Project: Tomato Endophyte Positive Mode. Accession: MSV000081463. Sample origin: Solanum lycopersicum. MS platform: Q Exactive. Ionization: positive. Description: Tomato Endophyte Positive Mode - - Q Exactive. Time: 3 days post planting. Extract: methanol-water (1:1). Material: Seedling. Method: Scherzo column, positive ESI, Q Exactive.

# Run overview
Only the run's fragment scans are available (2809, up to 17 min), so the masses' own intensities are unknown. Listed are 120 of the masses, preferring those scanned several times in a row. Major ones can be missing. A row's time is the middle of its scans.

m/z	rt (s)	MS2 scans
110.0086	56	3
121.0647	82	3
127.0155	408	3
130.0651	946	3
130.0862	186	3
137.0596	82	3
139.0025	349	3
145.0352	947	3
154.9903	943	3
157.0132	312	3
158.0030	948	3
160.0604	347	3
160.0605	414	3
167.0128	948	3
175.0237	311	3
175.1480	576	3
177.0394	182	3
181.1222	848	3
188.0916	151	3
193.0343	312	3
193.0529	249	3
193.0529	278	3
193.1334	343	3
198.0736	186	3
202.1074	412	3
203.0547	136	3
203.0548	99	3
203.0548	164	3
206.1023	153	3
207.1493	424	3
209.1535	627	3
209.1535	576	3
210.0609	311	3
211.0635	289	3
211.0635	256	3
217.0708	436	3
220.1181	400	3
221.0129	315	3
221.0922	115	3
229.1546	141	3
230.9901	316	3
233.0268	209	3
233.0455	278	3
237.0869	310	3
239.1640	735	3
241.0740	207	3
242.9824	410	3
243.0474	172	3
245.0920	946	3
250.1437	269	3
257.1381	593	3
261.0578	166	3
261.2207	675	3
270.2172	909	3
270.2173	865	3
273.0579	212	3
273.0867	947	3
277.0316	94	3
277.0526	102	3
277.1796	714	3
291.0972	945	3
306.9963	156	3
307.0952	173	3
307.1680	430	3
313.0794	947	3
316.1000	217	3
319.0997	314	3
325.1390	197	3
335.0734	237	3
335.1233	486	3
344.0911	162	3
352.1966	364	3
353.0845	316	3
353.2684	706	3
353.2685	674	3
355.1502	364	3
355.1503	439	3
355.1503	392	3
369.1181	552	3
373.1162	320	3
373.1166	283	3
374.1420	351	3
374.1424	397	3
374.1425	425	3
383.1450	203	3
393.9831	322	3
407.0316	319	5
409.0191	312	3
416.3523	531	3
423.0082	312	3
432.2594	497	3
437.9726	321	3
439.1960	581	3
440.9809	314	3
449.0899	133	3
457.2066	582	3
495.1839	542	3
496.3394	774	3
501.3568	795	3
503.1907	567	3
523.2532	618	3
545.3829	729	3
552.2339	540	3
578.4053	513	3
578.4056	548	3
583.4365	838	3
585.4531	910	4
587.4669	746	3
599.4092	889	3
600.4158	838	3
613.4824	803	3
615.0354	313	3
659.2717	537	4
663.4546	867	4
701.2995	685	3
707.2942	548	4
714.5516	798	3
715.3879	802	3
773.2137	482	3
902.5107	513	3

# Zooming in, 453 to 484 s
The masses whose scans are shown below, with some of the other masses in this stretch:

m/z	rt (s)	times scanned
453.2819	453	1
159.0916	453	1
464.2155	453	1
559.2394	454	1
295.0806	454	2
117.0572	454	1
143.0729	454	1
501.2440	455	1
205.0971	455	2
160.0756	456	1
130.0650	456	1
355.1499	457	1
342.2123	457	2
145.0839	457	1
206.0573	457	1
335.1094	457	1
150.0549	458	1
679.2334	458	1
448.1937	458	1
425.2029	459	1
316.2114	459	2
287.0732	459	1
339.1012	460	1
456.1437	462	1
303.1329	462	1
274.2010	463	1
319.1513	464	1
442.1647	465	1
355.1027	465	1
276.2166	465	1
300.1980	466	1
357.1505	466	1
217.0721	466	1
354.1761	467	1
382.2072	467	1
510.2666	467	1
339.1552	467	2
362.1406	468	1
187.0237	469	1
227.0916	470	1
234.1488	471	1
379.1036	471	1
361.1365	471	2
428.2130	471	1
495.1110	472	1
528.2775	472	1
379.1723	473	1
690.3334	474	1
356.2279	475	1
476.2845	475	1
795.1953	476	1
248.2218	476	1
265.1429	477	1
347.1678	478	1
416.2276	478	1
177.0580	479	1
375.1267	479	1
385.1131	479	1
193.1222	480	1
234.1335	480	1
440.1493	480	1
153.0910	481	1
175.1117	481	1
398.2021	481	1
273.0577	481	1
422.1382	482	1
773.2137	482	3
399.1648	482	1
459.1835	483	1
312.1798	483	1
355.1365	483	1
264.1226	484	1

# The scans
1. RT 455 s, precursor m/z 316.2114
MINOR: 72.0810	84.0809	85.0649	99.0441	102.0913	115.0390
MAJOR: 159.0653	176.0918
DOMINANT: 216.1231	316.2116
[M+H]+ of C16H29NO5; best candidate, uncertain: COC(=O)CCC(=O)OCCN1C(C)(C)CC(O)CC1(C)C.
Chance of each structure for C16H29NO5 [M+H]+: 0.64 COC(=O)CCC(=O)OCCN1C(C)(C)CC(O)CC1(C)C; 0.06 C=C(CC(=O)OC)OOCCN1C(C)(C)CC(O)CC1(C)C; 0.03 COC(=O)CCC(=O)OCCN1C(C)(C)CCC(O)C1(C)C; 0.27 not listed
Peaks: 316.2116: precursor; 216.1231: C10H18NO4+; 176.0918: C7H14NO4+; 159.0653: C7H11O4+; 115.0390: C5H7O3+; 102.0913: C5H12NO+; 99.0441: C5H7O2+; 85.0649: C5H9O+; 84.0809: C5H10N+; 72.0810: C4H10N+

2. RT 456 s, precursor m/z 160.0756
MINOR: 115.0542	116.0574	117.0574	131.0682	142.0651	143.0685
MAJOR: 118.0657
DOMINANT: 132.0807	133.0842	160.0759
[M+H]+ of C10H9NO, probably Indole-3-acetaldehyde, O=CCc1c[nH]c2ccccc12.

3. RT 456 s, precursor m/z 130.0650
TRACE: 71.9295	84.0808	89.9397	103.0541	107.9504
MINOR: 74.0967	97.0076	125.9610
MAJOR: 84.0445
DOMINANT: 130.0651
Ion formula C9H8N+; adduct and structure open. This scan alone may not settle the call.

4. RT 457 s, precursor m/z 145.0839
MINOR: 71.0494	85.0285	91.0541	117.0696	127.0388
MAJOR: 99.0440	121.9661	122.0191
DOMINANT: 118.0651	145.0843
Fragments with one fitting formula: 99.0440 C5H7O2+, 85.0285 C4H5O2+, 71.0494 C4H7O+.

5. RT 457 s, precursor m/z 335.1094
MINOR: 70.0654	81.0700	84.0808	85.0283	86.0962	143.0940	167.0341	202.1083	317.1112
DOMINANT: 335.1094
Fragments with one fitting formula: 86.0962 C5H12N+, 85.0283 C4H5O2+, 84.0808 C5H10N+, 81.0700 C6H9+, 70.0654 C4H8N+. Possible markers: 86.0962 (leucine or isoleucine immonium), 84.0808 (lysine or pipecolate immonium), 70.0654 (proline immonium).

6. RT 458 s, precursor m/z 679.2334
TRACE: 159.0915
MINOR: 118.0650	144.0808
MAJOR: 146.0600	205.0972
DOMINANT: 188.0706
Ranked ion formulas (unconfirmed): C31H39N2O15+ 0.13. Fragments with one fitting formula: 144.0808 C10H10N+, 118.0650 C8H8N+.

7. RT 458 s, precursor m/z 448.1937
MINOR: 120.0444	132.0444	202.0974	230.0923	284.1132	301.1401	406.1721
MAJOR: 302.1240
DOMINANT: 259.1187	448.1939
[M+H]+ of C19H25N7O6; best candidate, uncertain: NC1=NC2NCC(CNc3ccc(C(=O)NC(CCC(=O)O)C(=O)O)cc3)NC2C(=O)N1.
Chance of each structure for C19H25N7O6 [M+H]+: 0.59 NC1=NC2NCC(CNc3ccc(C(=O)NC(CCC(=O)O)C(=O)O)cc3)NC2C(=O)N1; 0.41 not listed
Peaks: 448.1939: precursor; 406.1721: C18H24N5O6+; 302.1240: C14H16N5O3+; 230.0923: C12H12N3O2+; 202.0974: C11H12N3O+; 132.0444: C8H6NO+; 120.0444: C7H6NO+

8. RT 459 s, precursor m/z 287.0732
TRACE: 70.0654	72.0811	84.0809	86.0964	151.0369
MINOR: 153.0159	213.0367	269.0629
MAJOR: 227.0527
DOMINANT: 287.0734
Losses from the precursor: H2O to 269.0629, C2H4O2 to 227.0527. Fragments with one fitting formula: 86.0964 C5H12N+, 84.0809 C5H10N+, 72.0811 C4H10N+, 70.0654 C4H8N+. Possible markers: 86.0964 (leucine or isoleucine immonium), 70.0654 (proline immonium).

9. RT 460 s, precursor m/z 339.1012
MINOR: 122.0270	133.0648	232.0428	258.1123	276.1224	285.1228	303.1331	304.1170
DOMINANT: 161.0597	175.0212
Ranked ion formulas (unconfirmed): C15H19N2O5S+ 0.23.

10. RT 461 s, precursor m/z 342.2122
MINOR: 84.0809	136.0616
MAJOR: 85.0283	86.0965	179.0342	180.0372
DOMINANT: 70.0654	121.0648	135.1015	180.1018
Ranked ion formulas (unconfirmed): C14H32NO8+ 0.59. Under C14H32NO8+: fragment formulas: 180.1018 C10H14NO2+, 135.1015 C6H15O3+, 121.0648 C8H9O+, 85.0283 C4H5O2+.

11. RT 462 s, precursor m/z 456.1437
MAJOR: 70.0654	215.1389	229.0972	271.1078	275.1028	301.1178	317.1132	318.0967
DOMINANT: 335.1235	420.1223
Ranked ion formulas (unconfirmed): C19H26N3O8S+ 0.87. The first would be C19H25N3O8S as [M+H]+. Under C19H26N3O8S+: assigned ions: 420.1223 C19H22N3O6S+, 335.1235 C16H19N2O6+, 317.1132 C16H17N2O5+, 301.1178 C16H17N2O4+, 275.1028 C14H15N2O4+, 271.1078 C15H15N2O3+, 229.0972 C13H13N2O2+, 215.1389 C10H19N2O3+, 70.0654 C4H8N+. Losses from the precursor: 2 H2O to 420.1223.

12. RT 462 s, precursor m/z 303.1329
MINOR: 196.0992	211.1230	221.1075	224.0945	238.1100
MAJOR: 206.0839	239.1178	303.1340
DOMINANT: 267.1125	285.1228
Ion C16H19N2O4+, likely [M+H]+ of C16H18N2O4; structure open.
Peaks: 303.1340: precursor; 285.1228: C16H17N2O3+; 267.1125: C16H15N2O2+; 239.1178: C15H15N2O+; 238.1100: C15H14N2O+•; 224.0945: C14H12N2O+•; 221.1075: C15H13N2+; 211.1230: C14H15N2+; 206.0839: C14H10N2+•; 196.0992: C13H12N2+•

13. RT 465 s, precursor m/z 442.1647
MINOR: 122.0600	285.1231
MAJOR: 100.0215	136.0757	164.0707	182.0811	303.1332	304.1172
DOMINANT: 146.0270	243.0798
Ranked ion formulas (unconfirmed): C19H28N3O7S+ 0.52. The first would be C19H27N3O7S as [M+H]+. Under C19H28N3O7S+: assigned ions: 303.1332 C16H19N2O4+, 285.1231 C16H17N2O3+, 182.0811 C9H12NO3+, 164.0707 C9H10NO2+, 146.0270 C5H8NO2S+, 136.0757 C8H10NO+, 122.0600 C7H8NO+, 100.0215 C4H6NS+.

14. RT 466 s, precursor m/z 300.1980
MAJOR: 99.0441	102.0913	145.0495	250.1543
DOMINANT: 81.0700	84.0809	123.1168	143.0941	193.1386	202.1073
Fragments with one fitting formula: 123.1168 C9H15+, 102.0913 C5H12NO+, 99.0441 C5H7O2+, 84.0809 C5H10N+, 81.0700 C6H9+. Possible markers: 84.0809 (lysine or pipecolate immonium).

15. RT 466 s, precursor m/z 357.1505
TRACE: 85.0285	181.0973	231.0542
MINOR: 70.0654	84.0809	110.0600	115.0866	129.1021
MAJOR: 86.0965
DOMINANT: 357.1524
Ranked ion formulas (unconfirmed): C12H25N2O10+ 0.30. Fragments with one fitting formula: 129.1021 C6H13N2O+, 115.0866 C5H11N2O+, 110.0600 C6H8NO+, 86.0965 C5H12N+, 85.0285 C4H5O2+, 84.0809 C5H10N+, 70.0654 C4H8N+. Possible markers: 86.0965 (leucine or isoleucine immonium), 84.0809 (lysine or pipecolate immonium), 70.0654 (proline immonium).

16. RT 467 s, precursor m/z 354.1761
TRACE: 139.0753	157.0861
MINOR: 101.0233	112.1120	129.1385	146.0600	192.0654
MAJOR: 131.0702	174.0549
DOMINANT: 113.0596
Fragments with one fitting formula: 131.0702 C6H11O3+, 129.1385 C7H17N2+, 113.0596 C6H9O2+, 112.1120 C7H14N+, 101.0233 C4H5O3+.

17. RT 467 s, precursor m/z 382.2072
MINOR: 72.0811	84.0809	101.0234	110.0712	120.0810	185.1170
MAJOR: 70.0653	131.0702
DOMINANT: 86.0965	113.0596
Fragments with one fitting formula: 131.0702 C6H11O3+, 120.0810 C8H10N+, 113.0596 C6H9O2+, 110.0712 C5H8N3+, 101.0234 C4H5O3+, 86.0965 C5H12N+, 84.0809 C5H10N+, 72.0811 C4H10N+, 70.0653 C4H8N+. Possible markers: 120.0810 (phenylalanine immonium), 86.0965 (leucine or isoleucine immonium), 84.0809 (lysine or pipecolate immonium).

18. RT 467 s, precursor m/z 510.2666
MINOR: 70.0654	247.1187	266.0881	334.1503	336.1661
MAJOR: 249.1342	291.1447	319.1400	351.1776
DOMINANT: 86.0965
Fragments with one fitting formula: 86.0965 C5H12N+, 70.0654 C4H8N+. Possible markers: 86.0965 (leucine or isoleucine immonium), 70.0654 (proline immonium).

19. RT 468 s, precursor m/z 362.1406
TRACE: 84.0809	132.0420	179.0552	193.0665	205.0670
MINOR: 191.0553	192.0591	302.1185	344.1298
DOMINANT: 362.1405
Losses from the precursor: H2O to 344.1298, C2H4O2 to 302.1185. Fragments with one fitting formula: 84.0809 C5H10N+. Possible markers: 84.0809 (lysine or pipecolate immonium).

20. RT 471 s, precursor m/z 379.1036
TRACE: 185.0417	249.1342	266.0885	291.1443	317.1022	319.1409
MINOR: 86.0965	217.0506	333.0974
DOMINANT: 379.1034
Losses from the precursor: CH2O2 to 333.0974, C6H10O5 to 217.0506. Fragments with one fitting formula: 86.0965 C5H12N+. Possible markers: 86.0965 (leucine or isoleucine immonium).

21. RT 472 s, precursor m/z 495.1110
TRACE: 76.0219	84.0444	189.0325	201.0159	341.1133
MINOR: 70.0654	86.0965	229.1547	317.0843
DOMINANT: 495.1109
Fragments with one fitting formula: 86.0965 C5H12N+, 84.0444 C4H6NO+, 70.0654 C4H8N+. Possible markers: 86.0965 (leucine or isoleucine immonium), 70.0654 (proline immonium).

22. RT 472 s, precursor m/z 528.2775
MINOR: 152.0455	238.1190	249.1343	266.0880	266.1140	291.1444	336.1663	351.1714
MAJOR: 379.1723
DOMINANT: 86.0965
Tentative composition C26H42NO10+. This scan alone may not settle the call.
Peaks: 336.1663: C14H26NO8+; 291.1444: C13H23O7+; 266.1140: C14H18O5+•; 266.0880: C9H16NO8+; 249.1343: C11H21O6+; 86.0965: C5H12N+

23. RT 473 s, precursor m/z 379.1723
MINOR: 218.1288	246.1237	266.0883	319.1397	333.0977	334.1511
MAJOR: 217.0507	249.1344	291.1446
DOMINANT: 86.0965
Fragments with one fitting formula: 86.0965 C5H12N+. Possible markers: 86.0965 (leucine or isoleucine immonium).

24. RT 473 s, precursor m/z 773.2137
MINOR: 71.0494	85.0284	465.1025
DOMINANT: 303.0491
Ion C33H41O21+, likely [M+H]+ of C33H40O21; structure open.
Chance of each structure for C33H40O21 [M+H]+: 0.08 CC1OC(OC2C(Oc3c(-c4ccc(O)c(O)c4)oc4cc(OC5OC(CO)C(O)C(O)C5O)cc(O)c4c3=O)OC(CO)C(O)C2O)C(O)C(O)C1O; 0.04 CC1OC(OCC2OC(Oc3c(-c4ccc(O)cc4)oc4cc(O)c(OC5OC(CO)C(O)C(O)C5O)c(O)c4c3=O)C(O)C(O)C2O)C(O)C(O)C1O; 0.03 CC1OC(OCC2OC(Oc3cc(O)c4c(=O)c(OC5OC(CO)C(O)C(O)C5O)c(-c5ccc(O)c(O)c5)oc4c3)C(O)C(O)C2O)C(O)C(O)C1O; 0.85 not listed
Peaks: 465.1025: C21H21O12+; 303.0491: C15H11O7+; 85.0284: C4H5O2+; 71.0494: C4H7O+

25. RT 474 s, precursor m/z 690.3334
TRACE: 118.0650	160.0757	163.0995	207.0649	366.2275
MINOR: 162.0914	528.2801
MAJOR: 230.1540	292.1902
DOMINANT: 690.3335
Ranked ion formulas (unconfirmed): C32H52NO15+ 0.80. Under C32H52NO15+: assigned ions: 528.2801 C26H42NO10+, 366.2275 C20H32NO5+, 292.1902 C17H26NO3+, 230.1540 C15H20NO+, 207.0649 C11H11O4+, 162.0914 C10H12NO+, 160.0757 C10H10NO+. Losses from the precursor: C6H10O5 to 528.2801, C12H20O10 to 366.2275.

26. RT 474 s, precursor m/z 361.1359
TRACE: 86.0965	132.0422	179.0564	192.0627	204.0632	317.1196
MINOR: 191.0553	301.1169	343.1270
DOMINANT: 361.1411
Fragments with one fitting formula: 86.0965 C5H12N+. Possible markers: 86.0965 (leucine or isoleucine immonium).

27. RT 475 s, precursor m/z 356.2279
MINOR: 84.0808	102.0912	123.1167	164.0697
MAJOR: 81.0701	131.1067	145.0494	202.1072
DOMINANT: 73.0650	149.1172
Tentative composition C15H34NO8+. The call may need more than this one scan.
Peaks: 164.0697: C9H10NO2+; 149.1172: C7H17O3+; 145.0494: C6H9O4+; 131.1067: C7H15O2+; 123.1167: C9H15+; 81.0701: C6H9+; 73.0650: C4H9O+

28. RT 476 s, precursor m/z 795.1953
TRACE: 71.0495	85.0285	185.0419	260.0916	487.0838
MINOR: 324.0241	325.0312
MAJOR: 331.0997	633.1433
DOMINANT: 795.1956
Ion C33H40NaO21+, likely [M+Na]+ of C33H40O21; structure open. Likely class: Flavonoids.
Chance of each structure for C33H40O21 [M+Na]+: 0.15 quercetin 3-rutinoside-7-galactoside, CC1OC(OCC2OC(Oc3c(-c4ccc(O)c(O)c4)oc4cc(OC5OC(CO)C(O)C(O)C5O)cc(O)c4c3=O)C(O)C(O)C2O)C(O)C(O)C1O; 0.06 CC1OC(Oc2cc(O)c3c(=O)c(OC4OC(CO)C(O)C(O)C4O)c(-c4ccc(O)c(O)c4)oc3c2)C(O)C(O)C1OC1OC(CO)C(O)C(O)C1O; 0.79 not listed
Peaks: 795.1956: precursor; 633.1433: C27H30NaO16+; 487.0838: C21H20NaO12+; 331.0997: C12H20NaO9+; 325.0312: C15H10NaO7+; 324.0241: C15H9NaO7+•; 185.0419: C6H10NaO5+; 85.0285: C4H5O2+; 71.0495: C4H7O+

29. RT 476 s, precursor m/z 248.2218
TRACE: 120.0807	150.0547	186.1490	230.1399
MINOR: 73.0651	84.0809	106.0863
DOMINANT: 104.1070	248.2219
Tentative composition C13H30NO3+. This scan alone may not settle the call.
Peaks: 248.2219: precursor; 186.1490: C10H20NO2+; 106.0863: C4H12NO2+; 104.1070: C5H14NO+; 84.0809: C5H10N+; 73.0651: C4H9O+

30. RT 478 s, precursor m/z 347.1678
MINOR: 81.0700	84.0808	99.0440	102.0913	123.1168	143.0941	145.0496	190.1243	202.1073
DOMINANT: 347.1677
Fragments with one fitting formula: 145.0496 C6H9O4+, 123.1168 C9H15+, 102.0913 C5H12NO+, 99.0440 C5H7O2+, 84.0808 C5H10N+, 81.0700 C6H9+. Possible markers: 84.0808 (lysine or pipecolate immonium).

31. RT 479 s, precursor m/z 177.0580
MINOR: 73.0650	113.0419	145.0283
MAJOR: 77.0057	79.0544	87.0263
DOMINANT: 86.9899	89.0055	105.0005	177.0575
Tentative composition C7H13O3S+. The call may need more than this one scan.
Peaks: 177.0575: precursor; 113.0419: C6H9S+; 105.0005: C3H5O2S+; 89.0055: C3H5OS+; 87.0263: C4H7S+; 86.9899: C3H3OS+; 79.0544: C6H7+; 77.0057: C2H5OS+; 73.0650: C4H9O+

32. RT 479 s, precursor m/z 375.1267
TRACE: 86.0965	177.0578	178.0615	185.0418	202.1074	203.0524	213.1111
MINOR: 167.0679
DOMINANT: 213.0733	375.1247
Ion C14H24NaO10+, likely [M+Na]+ of C14H24O10; structure open.
Peaks: 375.1247: precursor; 213.0733: C8H14NaO5+; 203.0524: C6H12NaO6+; 185.0418: C6H10NaO5+; 167.0679: C7H12NaO3+

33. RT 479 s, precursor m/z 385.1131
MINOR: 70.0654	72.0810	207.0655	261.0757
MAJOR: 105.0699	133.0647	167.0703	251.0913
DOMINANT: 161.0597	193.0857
Ion C17H21O10+, likely [M+H]+ of C17H20O10; structure open.
Peaks: 261.0757: C14H13O5+; 251.0913: C13H15O5+; 207.0655: C11H11O4+; 193.0857: C11H13O3+; 167.0703: C9H11O3+; 161.0597: C10H9O2+; 133.0647: C9H9O+; 105.0699: C8H9+

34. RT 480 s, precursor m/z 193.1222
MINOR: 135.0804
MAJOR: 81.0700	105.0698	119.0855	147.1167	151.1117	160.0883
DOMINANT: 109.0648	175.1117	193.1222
Ion formula C12H17O2+; adduct and structure open.
Chance of each structure: 0.07 Jasmonic acid, CCC=CCC1C(=O)CCC1CC(=O)O as [M+H-H2O]+; 0.04 CC(O)C=CC1(O)C=CC(=O)CC1(C)C as [M+H-H2O]+; 0.03 4a,5-dimethyl-4,5,6,7-tetrahydronaphthalene-1,3-dione, CC1CCC=C2C(=O)CC(=O)CC21C as [M+H]+; 0.86 not listed
Peaks: 193.1222: precursor; 175.1117: C12H15O+; 160.0883: C11H12O+•; 151.1117: C10H15O+; 147.1167: C11H15+; 135.0804: C9H11O+; 119.0855: C9H11+; 109.0648: C7H9O+; 105.0698: C8H9+; 81.0700: C6H9+

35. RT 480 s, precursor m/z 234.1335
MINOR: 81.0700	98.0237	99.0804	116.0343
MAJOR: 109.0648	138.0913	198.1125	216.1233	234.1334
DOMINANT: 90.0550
Level 3: related to the [M+H]+ ion of pantothenic acid, CC(C)(CO)C(O)C(=O)NCCC(=O)O, with +CH2 (+14.0157 Da). 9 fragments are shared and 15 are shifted. Formula C10H19NO5, [M+H]+. Likely change: one more CH2 (methylated form or homolog). Treat the relationship as a lead only.
Peaks: 234.1334: precursor; 216.1233: C10H18NO4+; 198.1125: C10H16NO3+; 138.0913: C8H12NO+; 116.0343: C4H6NO3+; 109.0648: C7H9O+; 99.0804: C6H11O+; 98.0237: C4H4NO2+; 90.0550: C3H8NO2+; 81.0700: C6H9+

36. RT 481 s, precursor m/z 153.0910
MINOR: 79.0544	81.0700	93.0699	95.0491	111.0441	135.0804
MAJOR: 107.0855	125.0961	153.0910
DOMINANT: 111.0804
Ion formula C9H13O2+; adduct and structure open.
Peaks: 153.0910: precursor; 135.0804: C9H11O+; 125.0961: C8H13O+; 111.0804: C7H11O+; 111.0441: C6H7O2+; 107.0855: C8H11+; 95.0491: C6H7O+; 93.0699: C7H9+; 81.0700: C6H9+; 79.0544: C6H7+

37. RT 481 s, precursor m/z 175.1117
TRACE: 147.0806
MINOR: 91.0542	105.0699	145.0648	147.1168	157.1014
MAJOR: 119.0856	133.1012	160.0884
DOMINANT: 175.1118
Ion formula C12H15O+; adduct and structure open.
Peaks: 175.1118: precursor; 160.0884: C11H12O+•; 157.1014: C12H13+; 147.1168: C11H15+; 147.0806: C10H11O+; 145.0648: C10H9O+; 133.1012: C10H13+; 119.0856: C9H11+; 105.0699: C8H9+; 91.0542: C7H7+

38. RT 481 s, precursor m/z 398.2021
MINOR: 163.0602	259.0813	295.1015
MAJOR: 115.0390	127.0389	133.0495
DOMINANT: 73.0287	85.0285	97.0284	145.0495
Tentatively C=C(C)CCOC1OC(COC2OCC(O)C(O)C2O)C(O)C(O)C1O or a related isomer (C16H28O10, [M+NH4]+). Likely class: Fatty Acyls.
Chance of each structure for C16H28O10 [M+NH4]+: 0.08 C=C(C)CCOC1OC(COC2OCC(O)C(O)C2O)C(O)C(O)C1O; 0.05 C=C(C)CCOC1OC(COC2OC(CO)C(O)C2O)C(O)C(O)C1O; 0.05 CCC=CCOC1OC(COC2OCC(O)C(O)C2O)C(O)C(O)C1O; 0.82 not listed
Peaks: 295.1015: C11H19O9+; 163.0602: C6H11O5+; 145.0495: C6H9O4+; 133.0495: C5H9O4+; 127.0389: C6H7O3+; 115.0390: C5H7O3+; 97.0284: C5H5O2+; 85.0285: C4H5O2+; 73.0287: C3H5O2+

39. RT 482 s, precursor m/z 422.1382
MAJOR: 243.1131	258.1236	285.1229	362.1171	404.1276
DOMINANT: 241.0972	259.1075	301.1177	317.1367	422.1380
Ion formula C19H24N3O6S+; adduct and structure open.
Peaks: 422.1380: precursor; 404.1276: C19H22N3O5S+; 362.1171: C17H20N3O4S+; 317.1367: C16H19N3O4+•; 301.1177: C16H17N2O4+; 285.1229: C16H17N2O3+; 259.1075: C14H15N2O3+; 258.1236: C14H16N3O2+; 243.1131: C14H15N2O2+; 241.0972: C14H13N2O2+

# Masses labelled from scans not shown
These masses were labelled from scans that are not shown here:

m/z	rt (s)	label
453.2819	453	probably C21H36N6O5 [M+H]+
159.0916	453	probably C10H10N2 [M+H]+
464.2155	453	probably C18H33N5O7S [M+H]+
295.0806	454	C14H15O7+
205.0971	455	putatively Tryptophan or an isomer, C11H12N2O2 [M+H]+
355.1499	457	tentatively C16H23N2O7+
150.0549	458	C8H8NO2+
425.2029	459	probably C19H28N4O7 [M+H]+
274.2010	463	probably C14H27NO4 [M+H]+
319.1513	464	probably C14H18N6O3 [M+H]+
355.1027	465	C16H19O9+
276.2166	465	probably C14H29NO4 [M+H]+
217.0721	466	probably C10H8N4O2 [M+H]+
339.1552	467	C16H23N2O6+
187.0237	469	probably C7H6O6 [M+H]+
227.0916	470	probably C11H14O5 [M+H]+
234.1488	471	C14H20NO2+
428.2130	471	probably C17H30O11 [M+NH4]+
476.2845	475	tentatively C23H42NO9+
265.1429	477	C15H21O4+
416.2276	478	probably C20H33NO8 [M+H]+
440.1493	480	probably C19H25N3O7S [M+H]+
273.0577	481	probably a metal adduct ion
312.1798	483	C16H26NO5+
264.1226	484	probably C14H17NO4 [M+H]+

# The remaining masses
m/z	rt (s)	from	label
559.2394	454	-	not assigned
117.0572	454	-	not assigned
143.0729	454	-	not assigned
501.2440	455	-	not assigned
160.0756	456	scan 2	likely Indole-3-acetaldehyde, C10H9NO [M+H]+
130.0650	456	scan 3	probably C9H8N+
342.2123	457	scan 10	not assigned
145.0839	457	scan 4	not assigned
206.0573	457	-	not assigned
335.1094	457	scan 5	not assigned
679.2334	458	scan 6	not assigned
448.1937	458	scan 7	tentatively NC1=NC2NCC(CNc3ccc(C(=O)NC(CCC(=O)O)C(=O)O)cc3)NC2C(=O)N1, C19H25N7O6 [M+H]+
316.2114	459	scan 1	tentatively COC(=O)CCC(=O)OCCN1C(C)(C)CC(O)CC1(C)C, C16H29NO5 [M+H]+, usually a lab contaminant
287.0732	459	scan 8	not assigned
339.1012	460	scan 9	not assigned
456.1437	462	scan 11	not assigned
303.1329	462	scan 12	probably C16H18N2O4 [M+H]+
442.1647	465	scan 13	not assigned
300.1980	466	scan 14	not assigned
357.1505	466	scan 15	not assigned
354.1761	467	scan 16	not assigned
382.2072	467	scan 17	not assigned
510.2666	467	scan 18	not assigned
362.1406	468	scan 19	not assigned
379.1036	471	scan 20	not assigned
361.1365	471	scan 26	not assigned
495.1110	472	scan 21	not assigned
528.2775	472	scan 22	tentatively C26H42NO10+
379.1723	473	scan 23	not assigned
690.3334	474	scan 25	not assigned
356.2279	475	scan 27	tentatively C15H34NO8+
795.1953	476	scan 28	probably C33H40O21 [M+Na]+
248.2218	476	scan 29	tentatively C13H30NO3+
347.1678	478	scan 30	not assigned
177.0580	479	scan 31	tentatively C7H13O3S+
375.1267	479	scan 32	probably C14H24O10 [M+Na]+
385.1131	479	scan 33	probably C17H20O10 [M+H]+
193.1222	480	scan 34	C12H17O2+
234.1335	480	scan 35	probably C10H19NO5 [M+H]+
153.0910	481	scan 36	C9H13O2+
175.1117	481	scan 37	C12H15O+
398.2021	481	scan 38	tentatively C=C(C)CCOC1OC(COC2OCC(O)C(O)C2O)C(O)C(O)C1O or an isomer, C16H28O10 [M+NH4]+
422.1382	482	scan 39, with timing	probably [M+H-H2O]+ of the molecule that gives 440.1493 (C19H25N3O7S)
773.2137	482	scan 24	probably C33H40O21 [M+H]+
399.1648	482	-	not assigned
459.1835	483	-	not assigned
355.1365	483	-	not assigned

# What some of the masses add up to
- At 480 s, 2 masses probably come from one molecule, C19H25N3O7S: 440.1493 [M+H]+ and 422.1382 [M+H-H2O]+.